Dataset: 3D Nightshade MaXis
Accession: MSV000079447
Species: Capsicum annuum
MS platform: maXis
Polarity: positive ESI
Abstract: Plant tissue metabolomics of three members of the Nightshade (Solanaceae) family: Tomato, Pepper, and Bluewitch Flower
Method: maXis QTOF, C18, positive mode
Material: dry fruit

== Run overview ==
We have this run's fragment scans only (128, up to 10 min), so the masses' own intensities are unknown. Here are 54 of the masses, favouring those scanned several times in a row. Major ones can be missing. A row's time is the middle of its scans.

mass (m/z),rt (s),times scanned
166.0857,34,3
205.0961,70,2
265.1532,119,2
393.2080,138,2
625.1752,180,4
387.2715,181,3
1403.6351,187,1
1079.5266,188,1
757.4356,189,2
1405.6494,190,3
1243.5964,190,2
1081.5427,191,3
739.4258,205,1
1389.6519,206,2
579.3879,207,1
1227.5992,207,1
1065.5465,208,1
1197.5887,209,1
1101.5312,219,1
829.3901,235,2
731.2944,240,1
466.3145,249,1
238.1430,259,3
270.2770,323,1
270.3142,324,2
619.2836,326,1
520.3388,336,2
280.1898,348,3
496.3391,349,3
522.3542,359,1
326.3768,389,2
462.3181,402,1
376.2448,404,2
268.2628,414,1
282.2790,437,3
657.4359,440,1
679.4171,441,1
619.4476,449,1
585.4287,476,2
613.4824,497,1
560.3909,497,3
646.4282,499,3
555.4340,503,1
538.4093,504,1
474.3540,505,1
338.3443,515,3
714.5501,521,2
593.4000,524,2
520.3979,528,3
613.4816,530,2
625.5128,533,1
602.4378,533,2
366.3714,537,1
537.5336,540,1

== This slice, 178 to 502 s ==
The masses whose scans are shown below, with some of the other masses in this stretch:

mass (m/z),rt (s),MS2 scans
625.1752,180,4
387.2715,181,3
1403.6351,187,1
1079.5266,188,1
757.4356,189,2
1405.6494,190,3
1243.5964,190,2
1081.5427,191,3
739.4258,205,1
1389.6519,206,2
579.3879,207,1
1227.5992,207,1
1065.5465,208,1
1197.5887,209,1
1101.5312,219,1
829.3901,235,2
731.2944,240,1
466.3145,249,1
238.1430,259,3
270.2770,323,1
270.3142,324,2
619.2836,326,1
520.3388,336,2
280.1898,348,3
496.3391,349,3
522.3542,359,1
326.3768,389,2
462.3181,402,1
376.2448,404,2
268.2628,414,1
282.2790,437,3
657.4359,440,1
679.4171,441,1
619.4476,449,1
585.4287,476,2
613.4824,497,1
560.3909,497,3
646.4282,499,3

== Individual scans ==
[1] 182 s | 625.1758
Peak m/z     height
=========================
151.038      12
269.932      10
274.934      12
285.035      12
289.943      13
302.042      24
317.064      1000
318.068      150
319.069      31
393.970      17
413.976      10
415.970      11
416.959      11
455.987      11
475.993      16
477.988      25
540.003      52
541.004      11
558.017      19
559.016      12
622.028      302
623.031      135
Ion formula C28H33O16+; adduct and structure open. Confidence 0.95. Likely class: Flavonoids. A better scan would help confirm this.
Annotated peaks:
- 317.064: C16H13O7+

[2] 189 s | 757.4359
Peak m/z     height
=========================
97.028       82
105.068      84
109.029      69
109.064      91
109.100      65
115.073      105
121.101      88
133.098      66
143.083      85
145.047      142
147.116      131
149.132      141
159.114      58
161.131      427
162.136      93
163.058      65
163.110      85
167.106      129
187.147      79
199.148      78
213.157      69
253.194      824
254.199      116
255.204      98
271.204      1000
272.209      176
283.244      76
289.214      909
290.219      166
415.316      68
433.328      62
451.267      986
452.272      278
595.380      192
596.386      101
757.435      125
[M+H]+ of C39H64O14; a weak lead is CC1CCC2(OC1)OC1CC3C4CC(OC5OC(CO)C(OC6OC(CO)C(O)C(O)C6O)C(O)C5O)C5CC(O)CCC5(C)C4CCC3(C)C1C2C or something close to it. Confidence 0.51. Likely class: Steroids and steroid derivatives.
Annotated peaks:
- 757.435: C39H65O14+ precursor
- 595.380: C33H55O9+
- 451.267: C25H39O7+
- 433.328: C27H45O4+
- 415.316: C27H43O3+
- 289.214: C19H29O2+
- 271.204: C19H27O+
- 253.194: C19H25+
- 199.148: C15H19+
- 187.147: C14H19+
- 167.106: C10H15O2+
- 163.110: C11H15O+
- 163.058: C6H11O5+
- 161.131: C12H17+
- 149.132: C11H17+
- 147.116: C11H15+
- 121.101: C9H13+
- 115.073: C6H11O2+
- 109.100: C8H13+
- 109.064: C7H9O+
- 97.028: C5H5O2+

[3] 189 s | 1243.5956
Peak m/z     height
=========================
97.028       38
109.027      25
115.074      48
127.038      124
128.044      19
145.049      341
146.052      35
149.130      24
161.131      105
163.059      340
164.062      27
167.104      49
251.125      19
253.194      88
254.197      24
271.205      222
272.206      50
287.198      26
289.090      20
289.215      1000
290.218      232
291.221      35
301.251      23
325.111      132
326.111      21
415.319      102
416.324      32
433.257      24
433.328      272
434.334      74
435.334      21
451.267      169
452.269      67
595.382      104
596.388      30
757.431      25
[M+H]+ of C57H94O29; a weak lead is CC1CCC2(OC1)OC1CC3C4CCC5CC(OC6OC(CO)C(O)C(OC7OC(CO)C(OC8OC(CO)C(O)C(OC9OC(CO)C(O)C(O)C9O)C8OC8OC(CO)C(O)C(O)C8O)C(O)C7O)C6O)C(O)CC5(C)C4CCC3(C)C1C2C or something close to it. Confidence 0.52. Likely class: Steroids and steroid derivatives.
Annotated peaks:
- 451.267: C25H39O7+
- 433.328: C27H45O4+
- 415.319: C27H43O3+
- 325.111: C12H21O10+
- 289.215: C19H29O2+
- 271.205: C19H27O+
- 253.194: C19H25+
- 167.104: C10H15O2+
- 163.059: C6H11O5+
- 161.131: C12H17+
- 145.049: C6H9O4+
- 127.038: C6H7O3+
- 115.074: C6H11O2+

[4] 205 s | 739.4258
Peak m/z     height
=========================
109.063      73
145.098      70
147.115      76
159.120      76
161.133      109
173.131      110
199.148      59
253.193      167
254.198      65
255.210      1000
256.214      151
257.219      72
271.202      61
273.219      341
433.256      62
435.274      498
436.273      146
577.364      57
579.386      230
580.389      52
Tentative composition C39H63O13+. Confidence 0.89. Likely class: Steroids and steroid derivatives.
Annotated peaks:
- 579.386: C33H55O8+
- 435.274: C25H39O6+
- 433.256: C25H37O6+
- 273.219: C19H29O+
- 271.202: C19H27O+
- 255.210: C19H27+
- 253.193: C19H25+
- 199.148: C15H19+
- 173.131: C13H17+
- 147.115: C11H15+
- 109.063: C7H9O+

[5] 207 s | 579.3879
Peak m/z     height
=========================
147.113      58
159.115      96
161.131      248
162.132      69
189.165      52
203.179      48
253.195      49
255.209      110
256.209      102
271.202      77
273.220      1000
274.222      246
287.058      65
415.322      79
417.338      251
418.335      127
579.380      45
[M+H]+ of C33H54O8; probably Timosaponin a1, CC1CCC2(OC1)OC1CC3C4CCC5CC(OC6OC(CO)C(O)C(O)C6O)CCC5(C)C4CCC3(C)C1C2C or a near isomer. Confidence 0.71.
Annotated peaks:
- 579.380: C33H55O8+ precursor
- 273.220: C19H29O+
- 271.202: C19H27O+
- 255.209: C19H27+
- 253.195: C19H25+
- 203.179: C15H23+
- 161.131: C12H17+
- 159.115: C12H15+
Chance of each structure:
- Timosaponin a1, CC1CCC2(OC1)OC1CC3C4CCC5CC(OC6OC(CO)C(O)C(O)C6O)CCC5(C)C4CCC3(C)C1C2C as [M+H]+: 20%
- Asparagoside B, CC(CCC1(O)OC2CC3C4CCC5CC(O)CCC5(C)C4CCC3(C)C2C1C)COC1OC(CO)C(O)C(O)C1O as [M+H-H2O]+: 7%
- other: 73%

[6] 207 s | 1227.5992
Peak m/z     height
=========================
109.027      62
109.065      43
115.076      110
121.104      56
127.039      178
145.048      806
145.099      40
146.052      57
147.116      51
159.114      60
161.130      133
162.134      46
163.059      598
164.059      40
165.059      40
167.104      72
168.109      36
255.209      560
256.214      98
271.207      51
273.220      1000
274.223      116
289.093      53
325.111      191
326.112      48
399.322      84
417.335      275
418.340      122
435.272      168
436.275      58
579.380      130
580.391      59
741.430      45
[M+H-H2O]+ of C57H96O29; a weak lead is CC(CCC1(O)OC2CC3C4CCC5CC(OC6OC(CO)C(OC7OC(CO)C(O)C(OC8OC(CO)C(O)C(O)C8O)C7OC7OC(CO)C(O)C(O)C7O)C(O)C6O)CCC5(C)C4CCC3(C)C2C1C)COC1OC(CO)C(O)C(O)C1O or something close to it. Confidence 0.52.
Annotated peaks:
- 435.272: C25H39O6+
- 417.335: C27H45O3+
- 399.322: C27H43O2+
- 325.111: C12H21O10+
- 273.220: C19H29O+
- 255.209: C19H27+
- 163.059: C6H11O5+
- 161.130: C12H17+
- 147.116: C11H15+
- 145.048: C6H9O4+
- 127.039: C6H7O3+
- 115.076: C6H11O2+
- 109.065: C7H9O+
- 109.027: C6H5O2+

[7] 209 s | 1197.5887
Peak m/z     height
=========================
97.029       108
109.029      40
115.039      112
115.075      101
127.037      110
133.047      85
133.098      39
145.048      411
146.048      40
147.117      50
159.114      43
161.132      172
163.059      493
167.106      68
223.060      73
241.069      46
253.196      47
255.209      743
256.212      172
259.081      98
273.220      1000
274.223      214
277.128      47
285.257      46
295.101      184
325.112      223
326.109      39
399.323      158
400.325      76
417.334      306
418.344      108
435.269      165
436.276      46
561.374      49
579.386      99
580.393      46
[M+H]+ of C56H92O27; a weak lead is CC1CCC2(OC1)OC1CC3C4CCC5CC(OC6OC(CO)C(OC7OC(CO)C(O)C(OC8OC(CO)C(O)C(OC9OCC(O)C(O)C9O)C8O)C7OC7OC(CO)C(O)C(O)C7O)C(O)C6O)CCC5(C)C4CCC3(C)C1C2C or something close to it. Confidence 0.52. Likely class: Steroids and steroid derivatives.
Annotated peaks:
- 435.269: C25H39O6+
- 417.334: C27H45O3+
- 399.323: C27H43O2+
- 325.112: C12H21O10+
- 295.101: C11H19O9+
- 285.257: C21H33+
- 277.128: C12H21O7+
- 273.220: C19H29O+
- 259.081: C11H15O7+
- 255.209: C19H27+
- 241.069: C11H13O6+
- 223.060: C11H11O5+
- 167.106: C10H15O2+
- 163.059: C6H11O5+
- 161.132: C12H17+
- 147.117: C11H15+
- 145.048: C6H9O4+
- 133.047: C5H9O4+
- 127.037: C6H7O3+
- 115.075: C6H11O2+
- 115.039: C5H7O3+
- 109.029: C6H5O2+
- 97.029: C5H5O2+

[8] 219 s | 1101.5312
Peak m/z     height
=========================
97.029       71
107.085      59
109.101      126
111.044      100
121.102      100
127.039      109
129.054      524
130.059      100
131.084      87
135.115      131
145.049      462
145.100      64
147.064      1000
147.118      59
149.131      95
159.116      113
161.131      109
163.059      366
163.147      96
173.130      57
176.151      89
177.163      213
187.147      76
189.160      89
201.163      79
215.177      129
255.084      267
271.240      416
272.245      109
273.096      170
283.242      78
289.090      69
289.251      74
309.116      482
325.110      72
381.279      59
C50H85O26+; most likely C50H84O26 as [M+H]+. No structure assigned. Confidence 0.95.
Annotated peaks:
- 325.110: C12H21O10+
- 309.116: C12H21O9+
- 289.251: C20H33O+
- 289.090: C12H17O8+
- 283.242: C21H31+
- 273.096: C12H17O7+
- 271.240: C20H31+
- 255.084: C12H15O6+
- 215.177: C16H23+
- 201.163: C15H21+
- 187.147: C14H19+
- 177.163: C13H21+
- 163.147: C12H19+
- 163.059: C6H11O5+
- 161.131: C12H17+
- 159.116: C12H15+
- 149.131: C11H17+
- 147.064: C6H11O4+
- 145.100: C11H13+
- 145.049: C6H9O4+
- 135.115: C10H15+
- 131.084: C10H11+
- 129.054: C6H9O3+
- 127.039: C6H7O3+
- 111.044: C6H7O2+
- 109.101: C8H13+
- 107.085: C8H11+
- 97.029: C5H5O2+
Chance of each structure for C50H84O26 [M+H]+:
- C=CC(C)(CCC=C(C)CCC=C(C)CCC=C(C)COC1OC(COC2OC(C)C(O)C(O)C2O)C(O)C(O)C1OC1OC(CO)C(O)C(O)C1O)OC1OC(CO)C(O)C(O)C1OC1OC(CO)C(O)C(O)C1O: 20%
- Capsianoside III, C=CC(C)(CCC=C(C)CCC=C(C)CCC=C(C)COC1OC(CO)C(O)C(O)C1OC1OC(COC2OC(C)C(O)C(O)C2O)C(O)C(O)C1O)OC1OC(CO)C(O)C(O)C1OC1OC(CO)C(O)C(O)C1O: 17%
- C=CC(C)(CCC=C(C)CCC=C(C)CCC=C(C)COC1OC(COC2OC(C)C(O)C(O)C2O)C(O)C(O)C1OC1OC(CO)C(O)C(O)C1O)OC1OC(CO)C(OC2OC(CO)C(O)C(O)C2O)C(O)C1O: 5%
- C=CC(C)(CCC=C(C)CCC=C(C)C(O)CC=C(C)COC1OC(COC2OC(C)C(O)C(O)C2O)C(OC2OC(C)C(O)C(O)C2O)C(O)C1O)OC1OC(CO)C(O)C(O)C1OC1OC(CO)C(O)C(O)C1O: 4%
- other: 54%

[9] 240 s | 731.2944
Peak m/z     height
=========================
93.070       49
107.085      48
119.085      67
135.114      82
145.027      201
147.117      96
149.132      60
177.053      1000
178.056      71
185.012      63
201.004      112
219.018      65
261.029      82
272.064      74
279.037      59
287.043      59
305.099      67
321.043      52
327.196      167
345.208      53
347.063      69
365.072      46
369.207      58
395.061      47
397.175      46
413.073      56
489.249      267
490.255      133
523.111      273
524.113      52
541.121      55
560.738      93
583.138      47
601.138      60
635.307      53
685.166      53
By mass alone: 149.132 C11H17+, 147.117 C11H15+, 119.085 C9H11+. Tentative formulas, best first: C41H44N2NaO9+ 0.11. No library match.

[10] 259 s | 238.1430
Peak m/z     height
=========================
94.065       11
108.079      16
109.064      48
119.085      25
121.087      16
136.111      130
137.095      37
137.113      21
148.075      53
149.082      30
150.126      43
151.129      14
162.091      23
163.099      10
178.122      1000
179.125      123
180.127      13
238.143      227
C13H20NO3+; most likely C13H19NO3 as [M+H]+. No structure assigned. Confidence 0.85.
Annotated peaks:
- 238.143: C13H20NO3+ precursor
- 178.122: C11H16NO+
- 150.126: C10H16N+
- 148.075: C9H10NO+
- 136.111: C9H14N+
- 109.064: C7H9O+

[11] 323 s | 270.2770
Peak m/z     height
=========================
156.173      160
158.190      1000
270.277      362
Ion formula C17H36NO+; adduct and structure open. A better scan would help confirm this. Confidence 0.94.
Annotated peaks:
- 270.277: C17H36NO+ precursor
- 158.190: C10H24N+
- 156.173: C10H22N+

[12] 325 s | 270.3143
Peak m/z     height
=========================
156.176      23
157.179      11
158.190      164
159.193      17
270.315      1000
[M]+ of C18H40N, probably Dimethyldioctylammonium, CCCCCCCC[N+](C)(C)CCCCCCCC. Confidence 0.83. Likely class: Organonitrogen compounds.
Annotated peaks:
- 270.315: C18H40N+ precursor
- 158.190: C10H24N+
Chance of each structure for C18H40N [M]+:
- Dimethyldioctylammonium, CCCCCCCC[N+](C)(C)CCCCCCCC: 83%
- other: 17%

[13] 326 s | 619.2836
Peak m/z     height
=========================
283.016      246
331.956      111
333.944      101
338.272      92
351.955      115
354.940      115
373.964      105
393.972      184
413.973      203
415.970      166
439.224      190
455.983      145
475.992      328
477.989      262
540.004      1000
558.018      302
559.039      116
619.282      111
Ion formula C27H49NaO12P+; adduct and structure open. A better scan would help confirm this. Some main peaks are unassigned, so the spectrum may be mixed.

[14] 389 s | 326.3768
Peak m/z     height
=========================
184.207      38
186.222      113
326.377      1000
Ion formula C22H48N+; adduct and structure open. A better scan would help confirm this.

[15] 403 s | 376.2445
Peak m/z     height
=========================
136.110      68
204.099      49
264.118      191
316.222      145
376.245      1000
Tentative composition C20H35NNaO4+. Confidence 0.67.
Annotated peaks:
- 376.245: C20H35NNaO4+ precursor
- 316.222: C18H31NNaO2+
- 264.118: C12H19NNaO4+

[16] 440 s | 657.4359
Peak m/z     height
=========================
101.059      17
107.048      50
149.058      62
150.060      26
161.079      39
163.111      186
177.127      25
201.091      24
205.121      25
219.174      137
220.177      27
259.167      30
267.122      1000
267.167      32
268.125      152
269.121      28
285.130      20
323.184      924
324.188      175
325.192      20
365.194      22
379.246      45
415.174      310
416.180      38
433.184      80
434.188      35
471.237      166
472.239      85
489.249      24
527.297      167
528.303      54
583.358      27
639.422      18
[M+H]+ of C39H60O8; best candidate, uncertain: CC(C)(C)c1cc(CCC(=O)OCC(CO)(CO)COC(=O)CCc2cc(C(C)(C)C)c(O)c(C(C)(C)C)c2)cc(C(C)(C)C)c1O. Confidence 0.65. Likely class: Benzene and substituted derivatives.
Annotated peaks:
- 527.297: C31H43O7+
- 471.237: C27H35O7+
- 433.184: C23H29O8+
- 415.174: C23H27O7+
- 379.246: C22H35O5+
- 323.184: C18H27O5+
- 267.122: C14H19O5+
- 219.174: C15H23O+
- 163.111: C11H15O+
- 149.058: C9H9O2+
- 107.048: C7H7O+
Chance of each structure for C39H60O8 [M+H]+:
- CC(C)(C)c1cc(CCC(=O)OCC(CO)(CO)COC(=O)CCc2cc(C(C)(C)C)c(O)c(C(C)(C)C)c2)cc(C(C)(C)C)c1O: 65%
- CC(C)(C)c1cc(CCC(=O)OCC(C)(COC(=O)CCc2cc(C(C)(C)C)c(O)c(C(C)(C)C)c2)C(O)O)cc(C(C)(C)C)c1O: 7%
- other: 28%

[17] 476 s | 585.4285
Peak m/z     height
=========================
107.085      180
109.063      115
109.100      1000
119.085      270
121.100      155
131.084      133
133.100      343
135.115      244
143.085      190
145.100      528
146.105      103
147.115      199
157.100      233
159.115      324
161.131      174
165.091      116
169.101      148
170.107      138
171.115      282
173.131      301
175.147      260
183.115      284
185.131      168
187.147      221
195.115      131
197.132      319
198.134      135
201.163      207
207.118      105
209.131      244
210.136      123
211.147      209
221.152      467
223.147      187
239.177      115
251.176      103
C40H57O3+; most likely C40H56O3 as [M+H]+. No structure assigned. Confidence 0.81.
Annotated peaks:
- 251.176: C19H23+
- 239.177: C18H23+
- 223.147: C17H19+
- 221.152: C14H21O2+
- 211.147: C16H19+
- 209.131: C16H17+
- 201.163: C15H21+
- 197.132: C15H17+
- 195.115: C15H15+
- 187.147: C14H19+
- 185.131: C14H17+
- 183.115: C14H15+
- 175.147: C13H19+
- 173.131: C13H17+
- 171.115: C13H15+
- 169.101: C13H13+
- 165.091: C10H13O2+
- 161.131: C12H17+
- 159.115: C12H15+
- 157.100: C12H13+
- 147.115: C11H15+
- 145.100: C11H13+
- 143.085: C11H11+
- 135.115: C10H15+
- 133.100: C10H13+
- 131.084: C10H11+
- 121.100: C9H13+
- 119.085: C9H11+
- 109.100: C8H13+
- 109.063: C7H9O+
- 107.085: C8H11+
Chance of each structure for C40H56O3 [M+H]+:
- Antheraxanthin, CC(C=CC=C(C)C=CC1=C(C)CC(O)CC1(C)C)=CC=CC=C(C)C=CC=C(C)C=CC12OC1(C)CC(O)CC2(C)C: 24%
- capsanthin, CC(C=CC=C(C)C=CC(=O)C1(C)CC(O)CC1(C)C)=CC=CC=C(C)C=CC=C(C)C=CC1=C(C)CC(O)CC1(C)C: 21%
- CC(=O)CCCC(C)(C)C(=O)C=CC(C)=CC=CC(C)=CC=CC=C(C)C=CC=C(C)C=CC12OC1(C)CCCC2(C)C: 4%
- other: 51%

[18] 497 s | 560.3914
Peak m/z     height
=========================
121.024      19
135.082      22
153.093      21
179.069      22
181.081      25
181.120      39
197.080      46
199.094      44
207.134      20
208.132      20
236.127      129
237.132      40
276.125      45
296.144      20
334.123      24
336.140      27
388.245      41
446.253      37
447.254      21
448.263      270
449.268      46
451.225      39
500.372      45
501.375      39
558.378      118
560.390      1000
C31H55NNaO6+; most likely C31H55NO6 as [M+Na]+. No structure assigned. A better scan would help confirm this. Confidence 0.78.
Annotated peaks:
- 560.390: C31H55NNaO6+ precursor
- 500.372: C31H50NO4+
- 448.263: C23H39NNaO6+
- 388.245: C21H35NNaO4+
- 336.140: C15H23NNaO6+
- 334.123: C15H21NNaO6+
- 296.144: C13H23NNaO5+
- 236.127: C13H18NO3+
- 208.132: C12H18NO2+
- 207.134: C11H20NaO2+
- 197.080: C10H13O4+
- 181.081: C8H14NaO3+
- 179.069: C10H11O3+

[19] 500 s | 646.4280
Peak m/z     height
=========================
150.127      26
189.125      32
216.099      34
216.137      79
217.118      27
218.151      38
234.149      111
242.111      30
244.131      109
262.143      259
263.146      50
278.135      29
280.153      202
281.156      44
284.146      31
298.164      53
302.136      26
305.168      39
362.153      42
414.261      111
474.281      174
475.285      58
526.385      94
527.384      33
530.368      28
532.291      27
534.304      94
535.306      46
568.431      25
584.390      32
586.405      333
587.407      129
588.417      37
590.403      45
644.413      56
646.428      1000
Tentative composition C35H61NNaO8+. Confidence 0.69.
Annotated peaks:
- 646.428: C35H61NNaO8+ precursor
- 588.417: C33H59NNaO6+
- 568.431: C34H59NNaO4+
- 534.304: C27H45NNaO8+
- 530.368: C28H52NO8+
- 527.384: C28H56NaO7+
- 474.281: C25H41NNaO6+
- 414.261: C23H37NNaO4+
- 362.153: C17H25NNaO6+
- 305.168: C16H26NaO4+
- 298.164: C15H24NO5+
- 280.153: C15H22NO4+
- 262.143: C15H20NO3+
- 217.118: C12H18NaO2+
- 216.137: C14H18NO+
- 189.125: C13H17O+
- 150.127: C10H16N+

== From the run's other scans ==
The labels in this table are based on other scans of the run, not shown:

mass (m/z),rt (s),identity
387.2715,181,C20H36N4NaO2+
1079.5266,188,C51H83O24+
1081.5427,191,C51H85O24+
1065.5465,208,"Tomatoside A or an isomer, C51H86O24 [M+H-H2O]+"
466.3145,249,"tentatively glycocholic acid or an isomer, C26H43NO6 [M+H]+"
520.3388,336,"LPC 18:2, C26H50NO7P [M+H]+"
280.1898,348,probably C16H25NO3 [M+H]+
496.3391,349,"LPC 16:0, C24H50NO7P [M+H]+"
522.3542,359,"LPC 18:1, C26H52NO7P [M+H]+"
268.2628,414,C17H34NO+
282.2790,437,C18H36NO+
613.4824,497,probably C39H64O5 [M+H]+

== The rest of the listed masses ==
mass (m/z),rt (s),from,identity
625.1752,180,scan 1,probably C28H33O16+
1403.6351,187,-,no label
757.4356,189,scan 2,"tentatively CC1CCC2(OC1)OC1CC3C4CC(OC5OC(CO)C(OC6OC(CO)C(O)C(O)C6O)C(O)C5O)C5CC(O)CCC5(C)C4CCC3(C)C1C2C or an isomer, C39H64O14 [M+H]+"
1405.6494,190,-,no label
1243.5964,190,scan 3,"tentatively CC1CCC2(OC1)OC1CC3C4CCC5CC(OC6OC(CO)C(O)C(OC7OC(CO)C(OC8OC(CO)C(O)C(OC9OC(CO)C(O)C(O)C9O)C8OC8OC(CO)C(O)C(O)C8O)C(O)C7O)C6O)C(O)CC5(C)C4CCC3(C)C1C2C or an isomer, C57H94O29 [M+H]+"
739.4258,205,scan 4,tentatively C39H63O13+
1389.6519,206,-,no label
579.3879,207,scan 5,"likely Timosaponin a1 or an isomer, C33H54O8 [M+H]+"
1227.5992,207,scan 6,"tentatively CC(CCC1(O)OC2CC3C4CCC5CC(OC6OC(CO)C(OC7OC(CO)C(O)C(OC8OC(CO)C(O)C(O)C8O)C7OC7OC(CO)C(O)C(O)C7O)C(O)C6O)CCC5(C)C4CCC3(C)C2C1C)COC1OC(CO)C(O)C(O)C1O or an isomer, C57H96O29 [M+H-H2O]+"
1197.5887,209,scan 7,"tentatively CC1CCC2(OC1)OC1CC3C4CCC5CC(OC6OC(CO)C(OC7OC(CO)C(O)C(OC8OC(CO)C(O)C(OC9OCC(O)C(O)C9O)C8O)C7OC7OC(CO)C(O)C(O)C7O)C(O)C6O)CCC5(C)C4CCC3(C)C1C2C or an isomer, C56H92O27 [M+H]+"
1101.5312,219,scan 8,probably C50H84O26 [M+H]+
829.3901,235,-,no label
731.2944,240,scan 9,no label
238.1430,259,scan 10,probably C13H19NO3 [M+H]+
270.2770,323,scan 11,probably C17H36NO+
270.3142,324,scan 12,"likely Dimethyldioctylammonium, C18H40N [M]+, usually a lab contaminant"
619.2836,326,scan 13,probably C27H49NaO12P+ (the spectrum may be mixed)
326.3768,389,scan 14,probably C22H48N+
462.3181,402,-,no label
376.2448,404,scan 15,tentatively C20H35NNaO4+
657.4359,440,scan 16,"tentatively CC(C)(C)c1cc(CCC(=O)OCC(CO)(CO)COC(=O)CCc2cc(C(C)(C)C)c(O)c(C(C)(C)C)c2)cc(C(C)(C)C)c1O, C39H60O8 [M+H]+, usually a lab contaminant"
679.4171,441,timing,"probably [M+Na]+ of the molecule that gives 657.4359 (C39H60O8), usually a lab contaminant"
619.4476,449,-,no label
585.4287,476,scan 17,probably C40H56O3 [M+H]+
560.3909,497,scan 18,probably C31H55NO6 [M+Na]+
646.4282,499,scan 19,tentatively C35H61NNaO8+

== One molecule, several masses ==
- At 440 s, 2 masses probably come from one molecule, tentatively CC(C)(C)c1cc(CCC(=O)OCC(CO)(CO)COC(=O)CCc2cc(C(C)(C)C)c(O)c(C(C)(C)C)c2)cc(C(C)(C)C)c1O (C39H60O8), usually a lab contaminant: 657.4359 [M+H]+ and 679.4171 [M+Na]+.